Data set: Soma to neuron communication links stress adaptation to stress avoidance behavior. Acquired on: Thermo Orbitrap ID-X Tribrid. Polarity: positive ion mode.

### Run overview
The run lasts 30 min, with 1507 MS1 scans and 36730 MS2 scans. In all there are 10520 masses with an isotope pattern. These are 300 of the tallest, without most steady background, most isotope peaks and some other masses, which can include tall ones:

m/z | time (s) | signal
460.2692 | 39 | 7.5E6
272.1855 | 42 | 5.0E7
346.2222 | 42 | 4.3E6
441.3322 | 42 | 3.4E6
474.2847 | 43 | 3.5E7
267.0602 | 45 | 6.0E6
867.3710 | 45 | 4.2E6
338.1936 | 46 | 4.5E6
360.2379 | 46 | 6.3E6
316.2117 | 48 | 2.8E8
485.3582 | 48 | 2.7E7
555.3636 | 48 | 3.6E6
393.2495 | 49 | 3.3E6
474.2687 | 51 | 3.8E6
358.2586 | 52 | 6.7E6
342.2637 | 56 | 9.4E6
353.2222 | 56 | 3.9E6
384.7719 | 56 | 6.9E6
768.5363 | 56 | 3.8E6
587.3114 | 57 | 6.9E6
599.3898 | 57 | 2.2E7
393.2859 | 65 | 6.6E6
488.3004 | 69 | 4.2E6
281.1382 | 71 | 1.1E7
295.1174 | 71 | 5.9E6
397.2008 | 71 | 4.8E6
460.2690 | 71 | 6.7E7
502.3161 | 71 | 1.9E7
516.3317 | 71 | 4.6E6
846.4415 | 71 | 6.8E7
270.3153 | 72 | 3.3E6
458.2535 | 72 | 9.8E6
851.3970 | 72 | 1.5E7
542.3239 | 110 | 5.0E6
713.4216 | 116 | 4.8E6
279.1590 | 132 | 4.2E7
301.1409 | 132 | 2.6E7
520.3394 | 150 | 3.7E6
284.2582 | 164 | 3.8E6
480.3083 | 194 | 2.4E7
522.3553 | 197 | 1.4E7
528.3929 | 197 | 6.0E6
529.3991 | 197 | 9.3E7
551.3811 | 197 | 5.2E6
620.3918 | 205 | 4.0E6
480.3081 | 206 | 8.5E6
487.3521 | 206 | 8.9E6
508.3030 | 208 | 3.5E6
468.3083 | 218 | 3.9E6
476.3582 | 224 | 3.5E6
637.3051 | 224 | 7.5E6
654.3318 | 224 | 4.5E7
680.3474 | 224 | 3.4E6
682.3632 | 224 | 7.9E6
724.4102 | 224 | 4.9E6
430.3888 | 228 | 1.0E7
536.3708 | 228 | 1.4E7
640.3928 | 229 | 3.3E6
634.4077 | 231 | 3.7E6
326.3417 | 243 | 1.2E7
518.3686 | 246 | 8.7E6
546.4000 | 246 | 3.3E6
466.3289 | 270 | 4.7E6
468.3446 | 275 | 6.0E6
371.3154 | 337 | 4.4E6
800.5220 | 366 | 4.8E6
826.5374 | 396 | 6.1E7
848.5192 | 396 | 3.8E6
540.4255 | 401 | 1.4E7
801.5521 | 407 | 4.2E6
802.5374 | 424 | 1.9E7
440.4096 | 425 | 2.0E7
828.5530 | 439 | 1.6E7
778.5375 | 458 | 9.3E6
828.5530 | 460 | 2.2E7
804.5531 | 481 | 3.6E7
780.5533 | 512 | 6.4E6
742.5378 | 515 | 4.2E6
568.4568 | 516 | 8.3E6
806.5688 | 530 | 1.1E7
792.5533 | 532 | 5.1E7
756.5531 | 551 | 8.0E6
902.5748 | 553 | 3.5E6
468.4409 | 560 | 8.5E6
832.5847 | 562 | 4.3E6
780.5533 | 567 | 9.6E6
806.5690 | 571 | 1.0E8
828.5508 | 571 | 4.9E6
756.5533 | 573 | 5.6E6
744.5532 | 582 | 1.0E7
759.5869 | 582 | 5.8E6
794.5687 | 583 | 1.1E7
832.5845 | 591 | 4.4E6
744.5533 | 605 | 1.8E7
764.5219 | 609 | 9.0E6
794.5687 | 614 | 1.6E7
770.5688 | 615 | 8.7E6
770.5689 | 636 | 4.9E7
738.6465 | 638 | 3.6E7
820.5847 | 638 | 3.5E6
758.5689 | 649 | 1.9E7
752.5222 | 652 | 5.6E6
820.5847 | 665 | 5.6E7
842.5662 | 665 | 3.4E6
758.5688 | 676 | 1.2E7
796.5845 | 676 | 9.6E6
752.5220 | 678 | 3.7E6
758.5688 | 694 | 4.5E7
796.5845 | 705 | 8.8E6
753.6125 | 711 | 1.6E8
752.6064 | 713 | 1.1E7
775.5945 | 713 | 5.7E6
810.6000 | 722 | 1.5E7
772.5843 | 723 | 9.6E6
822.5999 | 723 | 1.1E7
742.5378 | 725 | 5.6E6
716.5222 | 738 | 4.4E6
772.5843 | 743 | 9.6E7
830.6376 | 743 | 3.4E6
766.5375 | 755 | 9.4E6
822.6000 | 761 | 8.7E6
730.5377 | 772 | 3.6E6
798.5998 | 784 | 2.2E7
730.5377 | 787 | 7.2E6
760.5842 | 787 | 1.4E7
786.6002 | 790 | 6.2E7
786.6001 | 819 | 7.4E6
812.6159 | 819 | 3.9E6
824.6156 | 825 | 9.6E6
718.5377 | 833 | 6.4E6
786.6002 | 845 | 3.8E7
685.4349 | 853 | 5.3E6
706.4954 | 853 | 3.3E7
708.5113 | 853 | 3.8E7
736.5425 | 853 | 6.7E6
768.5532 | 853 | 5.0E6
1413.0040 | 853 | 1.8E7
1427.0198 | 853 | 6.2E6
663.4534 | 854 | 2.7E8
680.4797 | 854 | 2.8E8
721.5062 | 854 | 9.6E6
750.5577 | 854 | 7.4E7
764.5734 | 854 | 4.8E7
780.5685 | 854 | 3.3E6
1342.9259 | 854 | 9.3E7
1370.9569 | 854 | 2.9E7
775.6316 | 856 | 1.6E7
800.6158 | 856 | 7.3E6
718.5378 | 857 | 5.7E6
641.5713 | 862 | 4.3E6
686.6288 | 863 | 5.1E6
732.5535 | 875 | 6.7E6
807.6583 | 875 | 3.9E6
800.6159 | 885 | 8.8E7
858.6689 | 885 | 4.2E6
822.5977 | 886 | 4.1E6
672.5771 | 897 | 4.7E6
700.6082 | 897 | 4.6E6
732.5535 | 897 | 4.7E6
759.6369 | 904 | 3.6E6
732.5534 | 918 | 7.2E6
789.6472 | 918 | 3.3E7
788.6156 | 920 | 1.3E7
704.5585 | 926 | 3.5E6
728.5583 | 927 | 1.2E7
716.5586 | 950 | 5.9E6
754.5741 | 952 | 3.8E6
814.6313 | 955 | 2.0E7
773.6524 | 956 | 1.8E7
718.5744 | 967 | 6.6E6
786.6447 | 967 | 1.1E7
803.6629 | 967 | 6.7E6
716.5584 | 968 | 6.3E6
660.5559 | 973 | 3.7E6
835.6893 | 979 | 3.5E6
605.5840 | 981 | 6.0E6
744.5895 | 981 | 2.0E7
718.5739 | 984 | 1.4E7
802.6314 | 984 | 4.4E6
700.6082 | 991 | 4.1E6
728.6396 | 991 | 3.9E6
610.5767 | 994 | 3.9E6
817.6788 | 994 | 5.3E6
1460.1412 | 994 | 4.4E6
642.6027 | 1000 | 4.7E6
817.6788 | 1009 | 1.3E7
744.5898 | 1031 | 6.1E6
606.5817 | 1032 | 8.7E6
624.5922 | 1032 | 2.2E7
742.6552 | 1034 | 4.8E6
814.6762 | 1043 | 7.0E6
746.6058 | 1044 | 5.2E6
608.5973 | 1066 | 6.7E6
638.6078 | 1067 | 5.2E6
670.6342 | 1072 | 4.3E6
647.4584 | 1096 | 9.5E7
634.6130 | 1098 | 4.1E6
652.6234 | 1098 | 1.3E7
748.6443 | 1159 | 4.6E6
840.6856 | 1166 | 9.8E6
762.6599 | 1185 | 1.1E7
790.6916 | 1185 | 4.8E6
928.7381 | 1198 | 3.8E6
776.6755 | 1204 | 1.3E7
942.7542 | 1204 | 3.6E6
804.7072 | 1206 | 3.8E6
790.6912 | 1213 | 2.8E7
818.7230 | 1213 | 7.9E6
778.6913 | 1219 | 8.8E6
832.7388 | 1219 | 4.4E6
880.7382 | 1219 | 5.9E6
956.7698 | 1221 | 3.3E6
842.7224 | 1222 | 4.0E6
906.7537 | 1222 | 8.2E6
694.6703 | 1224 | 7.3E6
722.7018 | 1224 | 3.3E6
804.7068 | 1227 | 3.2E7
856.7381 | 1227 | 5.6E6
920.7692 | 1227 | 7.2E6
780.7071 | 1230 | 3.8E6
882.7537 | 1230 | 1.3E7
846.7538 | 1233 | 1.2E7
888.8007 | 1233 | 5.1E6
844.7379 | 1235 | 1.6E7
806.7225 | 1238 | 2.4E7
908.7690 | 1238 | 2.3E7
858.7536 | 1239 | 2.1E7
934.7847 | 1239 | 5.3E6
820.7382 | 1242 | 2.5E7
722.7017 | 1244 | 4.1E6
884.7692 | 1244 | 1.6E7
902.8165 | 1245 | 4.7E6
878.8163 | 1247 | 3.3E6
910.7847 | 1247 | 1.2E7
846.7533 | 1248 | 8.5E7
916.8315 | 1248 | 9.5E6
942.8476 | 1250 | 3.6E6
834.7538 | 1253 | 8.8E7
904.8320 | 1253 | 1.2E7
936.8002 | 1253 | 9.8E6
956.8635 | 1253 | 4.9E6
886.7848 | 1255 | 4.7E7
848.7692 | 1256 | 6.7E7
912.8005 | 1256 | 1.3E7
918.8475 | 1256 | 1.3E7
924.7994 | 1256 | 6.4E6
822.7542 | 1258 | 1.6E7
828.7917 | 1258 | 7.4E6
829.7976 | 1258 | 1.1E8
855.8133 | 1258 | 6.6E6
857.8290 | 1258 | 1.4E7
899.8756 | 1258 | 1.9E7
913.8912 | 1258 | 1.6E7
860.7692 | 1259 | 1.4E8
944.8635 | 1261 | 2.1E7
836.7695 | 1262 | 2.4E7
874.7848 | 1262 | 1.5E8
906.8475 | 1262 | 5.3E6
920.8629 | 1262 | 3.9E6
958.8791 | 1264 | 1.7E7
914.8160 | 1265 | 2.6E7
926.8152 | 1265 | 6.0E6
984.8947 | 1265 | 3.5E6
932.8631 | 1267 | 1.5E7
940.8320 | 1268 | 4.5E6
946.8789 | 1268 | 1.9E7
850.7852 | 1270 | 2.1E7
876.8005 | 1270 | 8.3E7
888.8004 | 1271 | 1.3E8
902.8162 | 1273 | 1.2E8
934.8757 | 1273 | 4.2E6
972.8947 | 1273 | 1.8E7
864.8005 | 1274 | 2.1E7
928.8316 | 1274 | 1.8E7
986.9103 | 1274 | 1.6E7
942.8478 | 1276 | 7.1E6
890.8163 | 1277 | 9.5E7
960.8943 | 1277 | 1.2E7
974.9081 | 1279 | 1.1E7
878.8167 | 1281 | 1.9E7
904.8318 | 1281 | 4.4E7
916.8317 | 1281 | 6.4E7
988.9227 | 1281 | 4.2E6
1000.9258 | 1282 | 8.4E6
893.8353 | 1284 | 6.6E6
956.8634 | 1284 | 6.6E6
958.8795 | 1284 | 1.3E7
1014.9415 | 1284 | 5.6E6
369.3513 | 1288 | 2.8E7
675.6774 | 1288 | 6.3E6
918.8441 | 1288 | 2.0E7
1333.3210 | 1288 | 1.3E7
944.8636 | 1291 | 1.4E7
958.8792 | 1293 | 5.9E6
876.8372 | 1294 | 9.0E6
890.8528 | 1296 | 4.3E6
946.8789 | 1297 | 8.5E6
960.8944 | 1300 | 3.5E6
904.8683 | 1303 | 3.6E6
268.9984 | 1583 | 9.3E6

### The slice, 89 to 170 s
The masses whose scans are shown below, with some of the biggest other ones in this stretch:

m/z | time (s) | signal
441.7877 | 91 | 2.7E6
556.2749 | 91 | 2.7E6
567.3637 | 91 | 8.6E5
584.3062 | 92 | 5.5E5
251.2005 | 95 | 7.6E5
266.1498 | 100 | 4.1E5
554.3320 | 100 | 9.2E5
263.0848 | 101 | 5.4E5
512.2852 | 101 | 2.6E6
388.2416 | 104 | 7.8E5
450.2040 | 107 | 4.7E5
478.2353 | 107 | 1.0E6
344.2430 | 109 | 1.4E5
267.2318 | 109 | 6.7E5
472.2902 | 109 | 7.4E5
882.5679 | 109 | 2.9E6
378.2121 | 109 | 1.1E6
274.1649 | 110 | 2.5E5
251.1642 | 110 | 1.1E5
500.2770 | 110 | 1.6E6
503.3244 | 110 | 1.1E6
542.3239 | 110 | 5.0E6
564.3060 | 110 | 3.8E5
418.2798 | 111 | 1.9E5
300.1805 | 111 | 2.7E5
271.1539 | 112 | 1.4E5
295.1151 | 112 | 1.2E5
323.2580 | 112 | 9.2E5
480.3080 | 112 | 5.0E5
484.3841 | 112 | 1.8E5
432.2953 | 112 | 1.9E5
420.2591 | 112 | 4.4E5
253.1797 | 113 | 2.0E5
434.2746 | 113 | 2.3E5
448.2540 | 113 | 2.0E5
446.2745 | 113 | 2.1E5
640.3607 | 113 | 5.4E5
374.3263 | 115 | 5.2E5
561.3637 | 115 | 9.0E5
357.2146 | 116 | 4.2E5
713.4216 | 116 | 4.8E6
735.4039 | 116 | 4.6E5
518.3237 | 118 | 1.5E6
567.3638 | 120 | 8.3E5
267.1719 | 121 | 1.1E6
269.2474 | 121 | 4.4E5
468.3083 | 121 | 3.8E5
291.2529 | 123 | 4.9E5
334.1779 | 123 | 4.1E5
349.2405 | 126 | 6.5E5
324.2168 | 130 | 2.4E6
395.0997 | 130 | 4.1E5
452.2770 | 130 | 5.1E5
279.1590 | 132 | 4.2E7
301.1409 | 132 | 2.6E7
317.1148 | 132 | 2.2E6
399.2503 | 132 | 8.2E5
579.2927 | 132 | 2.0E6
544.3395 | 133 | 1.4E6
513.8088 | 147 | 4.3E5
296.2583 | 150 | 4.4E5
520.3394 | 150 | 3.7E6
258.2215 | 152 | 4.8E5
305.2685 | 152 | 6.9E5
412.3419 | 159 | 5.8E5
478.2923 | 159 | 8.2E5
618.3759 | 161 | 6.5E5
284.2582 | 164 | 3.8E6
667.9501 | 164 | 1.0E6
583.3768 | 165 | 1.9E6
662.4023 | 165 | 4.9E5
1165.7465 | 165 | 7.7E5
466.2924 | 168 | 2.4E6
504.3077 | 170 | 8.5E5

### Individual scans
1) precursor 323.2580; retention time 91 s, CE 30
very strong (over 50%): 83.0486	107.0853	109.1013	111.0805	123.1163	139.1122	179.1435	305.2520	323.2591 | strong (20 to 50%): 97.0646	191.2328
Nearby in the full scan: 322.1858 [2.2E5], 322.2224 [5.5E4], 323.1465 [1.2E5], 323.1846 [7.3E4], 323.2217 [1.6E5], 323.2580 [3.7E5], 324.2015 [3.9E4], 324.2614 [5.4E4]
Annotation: Composition C20H35O3+; not identified further. Confidence 0.99.
Peak assignments:
- 323.2591 precursor
- 179.1435 C12H19O+
- 139.1122 C9H15O+
- 123.1163 C9H15+
- 111.0805 C7H11O+
- 109.1013 C8H13+
- 107.0853 C8H11+
- 97.0646 C6H9O+
- 83.0486 C5H7O+

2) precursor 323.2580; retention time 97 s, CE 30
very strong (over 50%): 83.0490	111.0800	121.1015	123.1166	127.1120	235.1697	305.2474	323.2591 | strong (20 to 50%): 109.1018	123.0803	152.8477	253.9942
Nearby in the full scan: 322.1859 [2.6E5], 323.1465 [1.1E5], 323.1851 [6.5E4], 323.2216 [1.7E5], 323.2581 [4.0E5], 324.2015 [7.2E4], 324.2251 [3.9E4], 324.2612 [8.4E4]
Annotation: Composition C20H35O3+; not identified further. Confidence 1.00.
Peak assignments:
- 323.2591 precursor
- 305.2474 C20H33O2+ (H2O lost)
- 235.1697 C15H23O2+ (C5H12O lost)
- 127.1120 C8H15O+
- 123.1166 C9H15+
- 123.0803 C8H11O+
- 121.1015 C9H13+
- 111.0800 C7H11O+
- 109.1018 C8H13+
- 83.0490 C5H7O+

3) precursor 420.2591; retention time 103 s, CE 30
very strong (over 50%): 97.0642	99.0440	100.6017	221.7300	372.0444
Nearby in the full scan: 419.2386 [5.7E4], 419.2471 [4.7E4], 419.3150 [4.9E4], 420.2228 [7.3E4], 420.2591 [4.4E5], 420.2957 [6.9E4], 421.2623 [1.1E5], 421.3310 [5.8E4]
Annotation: Best ion formula, uncertain: C20H38NO8+. This scan alone may not settle the call. Much of the strong signal is not assigned to this ion.

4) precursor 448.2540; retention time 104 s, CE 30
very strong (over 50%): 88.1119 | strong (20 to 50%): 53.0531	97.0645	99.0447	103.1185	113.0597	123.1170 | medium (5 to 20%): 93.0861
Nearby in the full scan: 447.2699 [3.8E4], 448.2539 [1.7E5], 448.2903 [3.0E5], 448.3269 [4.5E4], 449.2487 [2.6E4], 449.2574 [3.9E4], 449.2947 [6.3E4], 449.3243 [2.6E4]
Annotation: Best ion formula, uncertain: C21H38NO9+. Confidence 0.57. The spectrum may be mixed.
Peak assignments:
- 123.1170 C9H15+
- 113.0597 C6H9O2+
- 99.0447 C5H7O2+
- 97.0645 C6H9O+
- 88.1119 C5H14N+

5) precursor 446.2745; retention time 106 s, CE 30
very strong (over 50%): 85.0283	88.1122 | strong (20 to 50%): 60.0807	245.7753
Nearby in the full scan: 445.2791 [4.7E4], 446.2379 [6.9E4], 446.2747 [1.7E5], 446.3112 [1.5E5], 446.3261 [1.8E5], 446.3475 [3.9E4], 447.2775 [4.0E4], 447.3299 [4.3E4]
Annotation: C22H40NO8+; most likely C22H39NO8 as [M+H]+. No structure assigned. Confidence 0.84. Likely class: Fatty Acyls. This scan alone may not settle the call. The spectrum may be mixed.
Peak assignments:
- 88.1122 C5H14N+
- 85.0283 C4H5O2+
- 60.0807 C3H10N+

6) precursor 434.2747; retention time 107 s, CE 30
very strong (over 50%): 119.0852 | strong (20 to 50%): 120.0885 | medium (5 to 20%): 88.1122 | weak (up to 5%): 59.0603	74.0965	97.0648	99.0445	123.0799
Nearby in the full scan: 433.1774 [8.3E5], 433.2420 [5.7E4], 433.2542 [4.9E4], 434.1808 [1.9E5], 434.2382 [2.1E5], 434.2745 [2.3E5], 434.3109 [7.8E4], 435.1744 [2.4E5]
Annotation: By mass alone: 119.0852 C9H11+, 88.1122 C5H14N+. The spectrum may be mixed.

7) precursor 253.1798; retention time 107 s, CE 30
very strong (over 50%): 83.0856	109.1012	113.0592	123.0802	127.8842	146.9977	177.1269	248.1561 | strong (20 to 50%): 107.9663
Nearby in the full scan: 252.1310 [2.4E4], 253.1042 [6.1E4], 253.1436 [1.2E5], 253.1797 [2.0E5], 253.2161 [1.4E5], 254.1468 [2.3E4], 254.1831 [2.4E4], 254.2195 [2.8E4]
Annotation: Best ion formula, uncertain: C15H25O3+. Confidence 0.87. The spectrum may be mixed.
Peak assignments:
- 177.1269 C12H17O+ (C3H8O2 lost)
- 123.0802 C8H11O+
- 113.0592 C6H9O2+
- 109.1012 C8H13+
- 83.0856 C6H11+

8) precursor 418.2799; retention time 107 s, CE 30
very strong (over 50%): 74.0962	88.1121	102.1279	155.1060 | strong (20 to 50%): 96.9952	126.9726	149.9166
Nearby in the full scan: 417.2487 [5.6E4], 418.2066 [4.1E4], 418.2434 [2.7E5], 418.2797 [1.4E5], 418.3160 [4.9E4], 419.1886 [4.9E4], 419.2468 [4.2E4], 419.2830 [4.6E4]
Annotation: Best ion formula, uncertain: C21H40NO7+. This scan alone may not settle the call. Confidence 0.69. The spectrum may be mixed.
Peak assignments:
- 155.1060 C9H15O2+
- 102.1279 C6H16N+
- 88.1121 C5H14N+
- 74.0962 C4H12N+

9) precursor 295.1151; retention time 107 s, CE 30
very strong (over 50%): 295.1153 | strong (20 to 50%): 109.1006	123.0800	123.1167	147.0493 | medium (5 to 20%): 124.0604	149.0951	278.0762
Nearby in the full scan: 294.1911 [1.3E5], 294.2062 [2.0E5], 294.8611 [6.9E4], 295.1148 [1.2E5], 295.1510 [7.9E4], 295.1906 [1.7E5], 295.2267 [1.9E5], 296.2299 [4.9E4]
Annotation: C13H20NaO6+; most likely C13H20O6 as [M+Na]+. No structure assigned. Another ion of the same compound would help confirm this. Confidence 0.86. The spectrum may be mixed.
Peak assignments:
- 295.1153 precursor
- 149.0951 C10H13O+
- 123.1167 C9H15+
- 123.0800 C8H11O+
- 109.1006 C8H13+

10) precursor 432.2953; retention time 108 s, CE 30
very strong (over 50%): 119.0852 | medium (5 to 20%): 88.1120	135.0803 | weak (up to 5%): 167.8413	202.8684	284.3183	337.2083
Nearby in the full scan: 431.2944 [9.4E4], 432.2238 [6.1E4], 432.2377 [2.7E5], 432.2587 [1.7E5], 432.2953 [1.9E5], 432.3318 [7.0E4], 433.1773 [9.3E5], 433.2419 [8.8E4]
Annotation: Tentative formulas, best first: C22H42NO7+, score 0.85. If C22H42NO7+: peaks explained: 135.0803 C9H11O+, 119.0852 C9H11+, 88.1120 C5H14N+. The spectrum may be mixed.

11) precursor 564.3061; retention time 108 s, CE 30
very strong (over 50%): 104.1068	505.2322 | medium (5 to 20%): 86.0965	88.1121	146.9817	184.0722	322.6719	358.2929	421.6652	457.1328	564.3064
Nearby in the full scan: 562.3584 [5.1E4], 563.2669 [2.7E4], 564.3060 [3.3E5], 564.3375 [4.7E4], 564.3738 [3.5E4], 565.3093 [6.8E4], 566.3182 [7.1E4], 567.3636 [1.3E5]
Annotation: A weak lead: LPC 20:5, C28H48NO7P, [M+Na]+. Confidence 0.66.
Peak assignments:
- 564.3064 precursor
- 505.2322 C25H39NaO7P+ (C3H9N lost)
- 146.9817 C2H5NaO4P+
- 104.1068 C5H14NO+
- 88.1121 C5H14N+
- 86.0965 C5H12N+

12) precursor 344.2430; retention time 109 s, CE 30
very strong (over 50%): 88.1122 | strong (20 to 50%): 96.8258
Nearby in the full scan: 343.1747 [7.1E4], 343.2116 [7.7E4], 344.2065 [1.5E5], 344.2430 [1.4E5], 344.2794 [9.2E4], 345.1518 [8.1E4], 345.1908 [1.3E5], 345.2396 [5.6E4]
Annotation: Best ion formula, uncertain: C18H34NO5+. This scan alone may not settle the call. Confidence 0.76. The spectrum may be mixed.
Peak assignments:
- 88.1122 C5H14N+

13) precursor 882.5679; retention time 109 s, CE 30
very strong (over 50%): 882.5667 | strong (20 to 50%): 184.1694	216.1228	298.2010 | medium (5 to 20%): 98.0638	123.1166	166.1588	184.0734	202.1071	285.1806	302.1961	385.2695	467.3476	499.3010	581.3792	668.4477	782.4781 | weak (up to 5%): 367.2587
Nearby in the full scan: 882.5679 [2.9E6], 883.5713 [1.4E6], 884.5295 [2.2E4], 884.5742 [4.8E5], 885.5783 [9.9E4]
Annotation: By mass alone: 166.1588 C11H20N+, 123.1166 C9H15+.

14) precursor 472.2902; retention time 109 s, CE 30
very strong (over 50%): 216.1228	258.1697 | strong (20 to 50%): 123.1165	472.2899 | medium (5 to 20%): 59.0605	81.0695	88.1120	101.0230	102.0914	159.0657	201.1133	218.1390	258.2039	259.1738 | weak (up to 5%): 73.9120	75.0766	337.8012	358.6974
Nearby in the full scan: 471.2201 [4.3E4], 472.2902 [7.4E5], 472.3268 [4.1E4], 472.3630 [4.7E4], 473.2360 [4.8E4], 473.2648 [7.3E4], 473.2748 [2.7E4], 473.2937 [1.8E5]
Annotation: By mass alone: 123.1165 C9H15+, 102.0914 C5H12NO+, 101.0230 C4H5O3+, 88.1120 C5H14N+, 81.0695 C6H9+, 59.0605 C2H7N2+.

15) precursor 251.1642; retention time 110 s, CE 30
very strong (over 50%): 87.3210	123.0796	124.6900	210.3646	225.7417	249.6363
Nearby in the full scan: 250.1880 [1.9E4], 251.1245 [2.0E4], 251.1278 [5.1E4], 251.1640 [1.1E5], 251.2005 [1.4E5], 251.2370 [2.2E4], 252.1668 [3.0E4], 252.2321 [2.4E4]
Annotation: Composition C15H23O3+; not identified further. This scan alone may not settle the call. Much of the strong signal is not assigned to this ion. The spectrum may be mixed.

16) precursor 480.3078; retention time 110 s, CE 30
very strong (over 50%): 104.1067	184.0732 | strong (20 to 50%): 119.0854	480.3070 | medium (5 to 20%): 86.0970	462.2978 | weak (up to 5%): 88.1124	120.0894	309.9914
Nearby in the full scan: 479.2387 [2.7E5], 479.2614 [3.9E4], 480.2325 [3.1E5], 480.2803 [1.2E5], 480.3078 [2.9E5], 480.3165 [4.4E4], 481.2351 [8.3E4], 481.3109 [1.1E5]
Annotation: C23H47NO7P+; most likely C23H46NO7P as [M+H]+. No structure assigned. Confidence 0.96. Likely class: Glycerophospholipids. The spectrum may be mixed.
Peak assignments:
- 480.3070 precursor
- 462.2978 C23H45NO6P+ (H2O lost)
- 184.0732 C5H15NO4P+
- 119.0854 C9H11+
- 104.1067 C5H14NO+
- 88.1124 C5H14N+
- 86.0970 C5H12N+

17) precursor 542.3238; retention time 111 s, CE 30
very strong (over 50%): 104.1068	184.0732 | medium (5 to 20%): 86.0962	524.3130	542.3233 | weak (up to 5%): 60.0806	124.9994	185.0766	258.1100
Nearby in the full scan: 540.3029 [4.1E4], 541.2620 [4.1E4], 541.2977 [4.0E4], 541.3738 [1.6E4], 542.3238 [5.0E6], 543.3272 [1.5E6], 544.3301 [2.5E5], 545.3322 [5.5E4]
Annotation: Appears at about the same time as scan 11, and together they fit one molecule, C28H48NO7P, as [M+Na]+ there and [M+H]+ here. Fragments are those of a lysophosphatidylcholine. Mass fits LPC 20:5, C28H48NO7P, as [M+H]+.
Peak assignments:
- 542.3233 precursor
- 524.3130 C28H47NO6P+ (H2O lost)
- 184.0732 C5H15NO4P+
- 104.1068 C5H14NO+
- 86.0962 C5H12N+

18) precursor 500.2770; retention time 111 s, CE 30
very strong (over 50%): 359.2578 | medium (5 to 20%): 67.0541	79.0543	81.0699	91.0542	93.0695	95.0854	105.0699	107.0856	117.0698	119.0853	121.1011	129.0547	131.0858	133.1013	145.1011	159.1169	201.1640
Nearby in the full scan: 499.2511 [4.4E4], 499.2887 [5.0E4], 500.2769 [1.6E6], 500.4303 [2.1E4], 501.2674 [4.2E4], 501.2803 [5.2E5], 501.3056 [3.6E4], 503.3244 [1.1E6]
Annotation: LPE 20:5, C25H42NO7P, [M+H]+; lysophosphatidylethanolamine by its class-specific fragments. The chain is known only by its carbons and double bonds.
Peak assignments:
- 359.2578 C23H35O3+
- 201.1640 C15H21+
- 159.1169 C12H15+
- 145.1011 C11H13+
- 133.1013 C10H13+
- 131.0858 C10H11+
- 129.0547 C6H9O3+
- 121.1011 C9H13+
- 119.0853 C9H11+
- 117.0698 C9H9+
- 107.0856 C8H11+
- 105.0699 C8H9+
- 95.0854 C7H11+
- 93.0695 C7H9+
- 91.0542 C7H7+
- 81.0699 C6H9+
- 79.0543 C6H7+
- 67.0541 C5H7+

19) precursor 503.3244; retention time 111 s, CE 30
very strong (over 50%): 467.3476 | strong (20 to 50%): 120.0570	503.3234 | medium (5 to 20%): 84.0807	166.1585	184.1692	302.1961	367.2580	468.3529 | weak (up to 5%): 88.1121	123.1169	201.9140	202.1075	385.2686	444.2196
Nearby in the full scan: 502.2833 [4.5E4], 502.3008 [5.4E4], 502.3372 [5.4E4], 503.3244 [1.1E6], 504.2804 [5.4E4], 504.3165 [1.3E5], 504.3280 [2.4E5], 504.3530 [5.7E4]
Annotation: Mass differences fit HCl to 467.3476. By mass alone: 166.1585 C11H20N+, 84.0807 C5H10N+. Tentative formulas, best first: C26H48ClN2O5+, score 0.10.

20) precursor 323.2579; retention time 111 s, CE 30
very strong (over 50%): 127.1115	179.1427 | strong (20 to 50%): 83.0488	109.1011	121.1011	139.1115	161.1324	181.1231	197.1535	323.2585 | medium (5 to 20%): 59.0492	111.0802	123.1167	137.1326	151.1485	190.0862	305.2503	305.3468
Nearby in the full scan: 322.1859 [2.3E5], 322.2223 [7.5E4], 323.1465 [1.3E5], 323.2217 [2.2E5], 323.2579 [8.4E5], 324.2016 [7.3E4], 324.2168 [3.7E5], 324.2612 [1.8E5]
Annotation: Composition C20H35O3+; not identified further. Confidence 1.00.
Peak assignments:
- 323.2585 precursor
- 197.1535 C12H21O2+
- 179.1427 C12H19O+
- 161.1324 C12H17+
- 151.1485 C11H19+
- 139.1115 C9H15O+
- 137.1326 C10H17+
- 127.1115 C8H15O+
- 123.1167 C9H15+
- 121.1011 C9H13+
- 111.0802 C7H11O+
- 109.1011 C8H13+
- 83.0488 C5H7O+
- 59.0492 C3H7O+

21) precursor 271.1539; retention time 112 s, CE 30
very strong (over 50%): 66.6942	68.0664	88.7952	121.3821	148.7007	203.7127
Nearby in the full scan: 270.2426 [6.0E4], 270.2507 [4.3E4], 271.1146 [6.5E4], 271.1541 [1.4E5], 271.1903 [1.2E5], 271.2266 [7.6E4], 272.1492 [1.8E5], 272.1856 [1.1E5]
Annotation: Best ion formula, uncertain: C14H23O5+. Another ion of the same compound would help confirm this. Much of the strong signal is not assigned to this ion. The spectrum may be mixed.

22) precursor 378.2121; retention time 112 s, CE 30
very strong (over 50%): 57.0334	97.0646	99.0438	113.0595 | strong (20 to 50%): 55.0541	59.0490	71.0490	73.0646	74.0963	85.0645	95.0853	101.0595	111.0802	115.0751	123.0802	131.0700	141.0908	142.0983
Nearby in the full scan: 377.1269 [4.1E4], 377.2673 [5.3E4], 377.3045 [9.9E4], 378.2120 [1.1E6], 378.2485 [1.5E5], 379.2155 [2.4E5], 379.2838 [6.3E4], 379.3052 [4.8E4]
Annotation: Composition C17H32NO8+; not identified further. Confidence 0.91.
Peak assignments:
- 141.0908 C8H13O2+
- 131.0700 C6H11O3+
- 123.0802 C8H11O+
- 115.0751 C6H11O2+
- 113.0595 C6H9O2+
- 111.0802 C7H11O+
- 101.0595 C5H9O2+
- 99.0438 C5H7O2+
- 97.0646 C6H9O+
- 95.0853 C7H11+
- 85.0645 C5H9O+
- 73.0646 C4H9O+
- 71.0490 C4H7O+
- 59.0490 C3H7O+
- 57.0334 C3H5O+
- 55.0541 C4H7+

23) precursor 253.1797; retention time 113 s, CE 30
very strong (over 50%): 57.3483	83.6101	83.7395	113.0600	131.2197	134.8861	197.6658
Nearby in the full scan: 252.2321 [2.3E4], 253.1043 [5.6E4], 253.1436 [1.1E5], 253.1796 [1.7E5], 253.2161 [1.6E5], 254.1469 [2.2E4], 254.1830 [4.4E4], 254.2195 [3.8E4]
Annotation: Composition C15H25O3+; not identified further. This scan alone may not settle the call. Much of the strong signal is not assigned to this ion. The spectrum may be mixed.

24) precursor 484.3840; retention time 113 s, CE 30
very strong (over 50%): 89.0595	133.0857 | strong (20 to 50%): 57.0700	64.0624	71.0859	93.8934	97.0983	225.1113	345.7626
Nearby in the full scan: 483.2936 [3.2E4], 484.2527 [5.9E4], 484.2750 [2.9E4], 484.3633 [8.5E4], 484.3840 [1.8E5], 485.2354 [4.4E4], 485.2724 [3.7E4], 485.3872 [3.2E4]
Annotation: Best ion formula, uncertain: C24H54NO8+. Confidence 0.69. The spectrum may be mixed.
Chance of each structure for C24H50O8 [M+NH4]+:
- CCCCCCCCCCOCCOCCOCCOCCOCCOCCOCCO, p=0.43
- none of these, p=0.57
Peak assignments:
- 225.1113 C12H17O4+
- 133.0857 C6H13O3+
- 89.0595 C4H9O2+
- 71.0859 C5H11+
- 57.0700 C4H9+

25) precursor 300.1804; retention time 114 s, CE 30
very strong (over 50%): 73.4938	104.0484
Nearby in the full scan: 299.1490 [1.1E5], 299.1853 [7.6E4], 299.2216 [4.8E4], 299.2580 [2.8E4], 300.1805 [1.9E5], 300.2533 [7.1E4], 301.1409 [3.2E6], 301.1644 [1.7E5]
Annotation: Best ion formula, uncertain: C15H26NO5+. This scan alone may not settle the call. Much of the strong signal is not assigned to this ion.

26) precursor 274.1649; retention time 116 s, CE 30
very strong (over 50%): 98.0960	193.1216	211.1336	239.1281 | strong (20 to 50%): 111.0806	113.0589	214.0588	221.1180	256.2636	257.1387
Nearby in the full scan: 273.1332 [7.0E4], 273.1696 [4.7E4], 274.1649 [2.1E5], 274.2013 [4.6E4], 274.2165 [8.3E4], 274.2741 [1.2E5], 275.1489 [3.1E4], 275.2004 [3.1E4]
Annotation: Composition C13H24NO5+; not identified further. Confidence 1.00.
Peak assignments:
- 257.1387 C13H21O5+ (NH3 lost)
- 239.1281 C13H19O4+ (H2O + NH3 lost)
- 193.1216 C12H17O2+
- 113.0589 C6H9O2+
- 111.0806 C7H11O+

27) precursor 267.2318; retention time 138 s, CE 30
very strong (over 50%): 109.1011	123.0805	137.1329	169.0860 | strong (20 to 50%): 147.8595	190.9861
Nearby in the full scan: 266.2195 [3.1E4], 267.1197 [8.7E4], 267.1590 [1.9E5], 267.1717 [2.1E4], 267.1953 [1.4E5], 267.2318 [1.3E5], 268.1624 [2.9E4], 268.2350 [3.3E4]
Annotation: Best ion formula, uncertain: C17H31O2+. Confidence 0.83. The spectrum may be mixed.
Chance of each structure for C17H30O2 [M+H]+:
- COC1CCCC(C2(C)C3CCC(C3)C2(C)C)C1O, p=0.14
- COC1CC(C2CC3CCC2(C)C3(C)C)CCC1O, p=0.10
- COC1CCCCC1(O)C1CC2CCC1(C)C2(C)C, p=0.06
- none of these, p=0.70
Peak assignments:
- 137.1329 C10H17+
- 123.0805 C8H11O+
- 109.1011 C8H13+

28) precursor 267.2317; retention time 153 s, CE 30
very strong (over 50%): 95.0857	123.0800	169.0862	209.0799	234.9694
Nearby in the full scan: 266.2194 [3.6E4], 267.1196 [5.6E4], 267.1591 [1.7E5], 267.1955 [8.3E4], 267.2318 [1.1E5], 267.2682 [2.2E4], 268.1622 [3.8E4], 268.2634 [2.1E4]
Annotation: Composition C17H31O2+; not identified further. This scan alone may not settle the call. The spectrum may be mixed.

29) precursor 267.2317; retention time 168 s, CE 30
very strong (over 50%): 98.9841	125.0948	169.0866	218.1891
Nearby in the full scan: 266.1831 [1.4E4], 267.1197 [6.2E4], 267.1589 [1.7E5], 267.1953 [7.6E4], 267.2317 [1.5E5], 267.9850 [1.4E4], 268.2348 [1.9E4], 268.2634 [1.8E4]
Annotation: Composition C17H31O2+; not identified further. This scan alone may not settle the call. Much of the strong signal is not assigned to this ion. The spectrum may be mixed.

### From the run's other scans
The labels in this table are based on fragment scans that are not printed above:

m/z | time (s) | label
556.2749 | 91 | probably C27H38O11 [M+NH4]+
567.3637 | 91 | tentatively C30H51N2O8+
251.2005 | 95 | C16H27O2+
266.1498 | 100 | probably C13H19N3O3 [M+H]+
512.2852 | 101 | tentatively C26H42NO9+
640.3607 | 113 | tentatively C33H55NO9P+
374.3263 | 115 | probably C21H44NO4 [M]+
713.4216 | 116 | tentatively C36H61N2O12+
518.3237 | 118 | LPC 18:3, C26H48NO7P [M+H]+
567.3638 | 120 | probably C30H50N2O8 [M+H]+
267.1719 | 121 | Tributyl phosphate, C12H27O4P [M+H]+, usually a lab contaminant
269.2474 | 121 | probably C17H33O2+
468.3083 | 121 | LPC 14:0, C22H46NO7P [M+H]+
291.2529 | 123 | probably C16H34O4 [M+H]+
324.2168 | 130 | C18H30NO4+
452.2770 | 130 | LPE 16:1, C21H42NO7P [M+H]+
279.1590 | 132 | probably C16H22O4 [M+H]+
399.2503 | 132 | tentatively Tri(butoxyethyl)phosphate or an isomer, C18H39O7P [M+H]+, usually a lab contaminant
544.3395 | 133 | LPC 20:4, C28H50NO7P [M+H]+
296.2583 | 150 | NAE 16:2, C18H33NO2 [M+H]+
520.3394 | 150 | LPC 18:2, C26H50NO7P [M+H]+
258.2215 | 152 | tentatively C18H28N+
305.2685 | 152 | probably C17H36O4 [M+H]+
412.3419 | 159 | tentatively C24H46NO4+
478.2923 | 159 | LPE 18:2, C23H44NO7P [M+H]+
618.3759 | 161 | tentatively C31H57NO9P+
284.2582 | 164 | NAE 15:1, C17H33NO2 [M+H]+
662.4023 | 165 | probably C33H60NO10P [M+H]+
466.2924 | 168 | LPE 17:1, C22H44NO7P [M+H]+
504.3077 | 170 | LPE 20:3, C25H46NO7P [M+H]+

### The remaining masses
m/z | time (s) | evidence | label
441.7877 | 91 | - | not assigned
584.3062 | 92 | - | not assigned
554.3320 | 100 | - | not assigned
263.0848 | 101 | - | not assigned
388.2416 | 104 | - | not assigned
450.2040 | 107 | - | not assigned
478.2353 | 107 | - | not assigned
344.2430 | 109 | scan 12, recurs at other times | tentatively C18H34NO5+ (the spectrum may be mixed) (perhaps background, or a peak's tail)
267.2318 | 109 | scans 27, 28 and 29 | tentatively C17H31O2+ (the spectrum may be mixed)
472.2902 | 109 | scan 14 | not assigned
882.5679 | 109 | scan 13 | not assigned
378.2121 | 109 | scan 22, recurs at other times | C17H32NO8+ (perhaps background, or a peak's tail)
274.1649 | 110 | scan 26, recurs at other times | C13H24NO5+ (perhaps background, or a peak's tail)
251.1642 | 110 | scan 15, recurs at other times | probably C15H23O3+ (the spectrum may be mixed) (perhaps background, or a peak's tail)
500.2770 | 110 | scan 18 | LPE 20:5, C25H42NO7P [M+H]+
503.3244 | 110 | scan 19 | not assigned
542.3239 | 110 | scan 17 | LPC 20:5, C28H48NO7P [M+H]+
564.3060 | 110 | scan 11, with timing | probably [M+Na]+ of the molecule that gives 542.3239 (LPC 20:5)
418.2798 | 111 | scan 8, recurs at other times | tentatively C21H40NO7+ (the spectrum may be mixed) (perhaps background, or a peak's tail)
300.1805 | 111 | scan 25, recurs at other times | tentatively C15H26NO5+ (the spectrum may be mixed) (perhaps background, or a peak's tail)
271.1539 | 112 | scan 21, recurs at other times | tentatively C14H23O5+ (the spectrum may be mixed) (perhaps background, or a peak's tail)
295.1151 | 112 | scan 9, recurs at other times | probably C13H20O6 [M+Na]+ (the spectrum may be mixed) (perhaps background, or a peak's tail)
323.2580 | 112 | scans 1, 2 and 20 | C20H35O3+
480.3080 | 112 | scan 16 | probably C23H46NO7P [M+H]+ (the spectrum may be mixed)
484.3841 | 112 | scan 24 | tentatively C24H54NO8+ (the spectrum may be mixed)
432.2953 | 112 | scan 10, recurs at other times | not assigned (perhaps background, or a peak's tail)
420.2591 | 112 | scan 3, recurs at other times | tentatively C20H38NO8+ (the spectrum may be mixed) (perhaps background, or a peak's tail)
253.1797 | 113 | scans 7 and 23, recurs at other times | tentatively C15H25O3+ (the spectrum may be mixed) (perhaps background, or a peak's tail)
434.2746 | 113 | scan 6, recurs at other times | not assigned (perhaps background, or a peak's tail)
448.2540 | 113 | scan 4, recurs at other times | tentatively C21H38NO9+ (the spectrum may be mixed) (perhaps background, or a peak's tail)
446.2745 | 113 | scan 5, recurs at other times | probably C22H39NO8 [M+H]+ (the spectrum may be mixed) (perhaps background, or a peak's tail)
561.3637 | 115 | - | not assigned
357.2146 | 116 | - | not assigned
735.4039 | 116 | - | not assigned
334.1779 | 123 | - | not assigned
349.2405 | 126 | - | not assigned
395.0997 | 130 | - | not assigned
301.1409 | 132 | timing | probably [M+Na]+ of the molecule that gives 279.1590 (C16H22O4)
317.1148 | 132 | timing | probably [M+K]+ of the molecule that gives 279.1590 (C16H22O4)
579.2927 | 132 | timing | probably [2M+Na]+ of the molecule that gives 279.1590 (C16H22O4)
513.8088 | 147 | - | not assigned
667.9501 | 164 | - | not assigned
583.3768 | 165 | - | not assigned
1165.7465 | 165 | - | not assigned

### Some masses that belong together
- At 110 s, 2 masses probably come from one molecule, LPC 20:5 (C28H48NO7P): 542.3239 [M+H]+ and 564.3060 [M+Na]+.
- At 132 s, 4 masses probably come from one molecule, C16H22O4: 279.1590 [M+H]+, 301.1409 [M+Na]+, 317.1148 [M+K]+ and 579.2927 [2M+Na]+.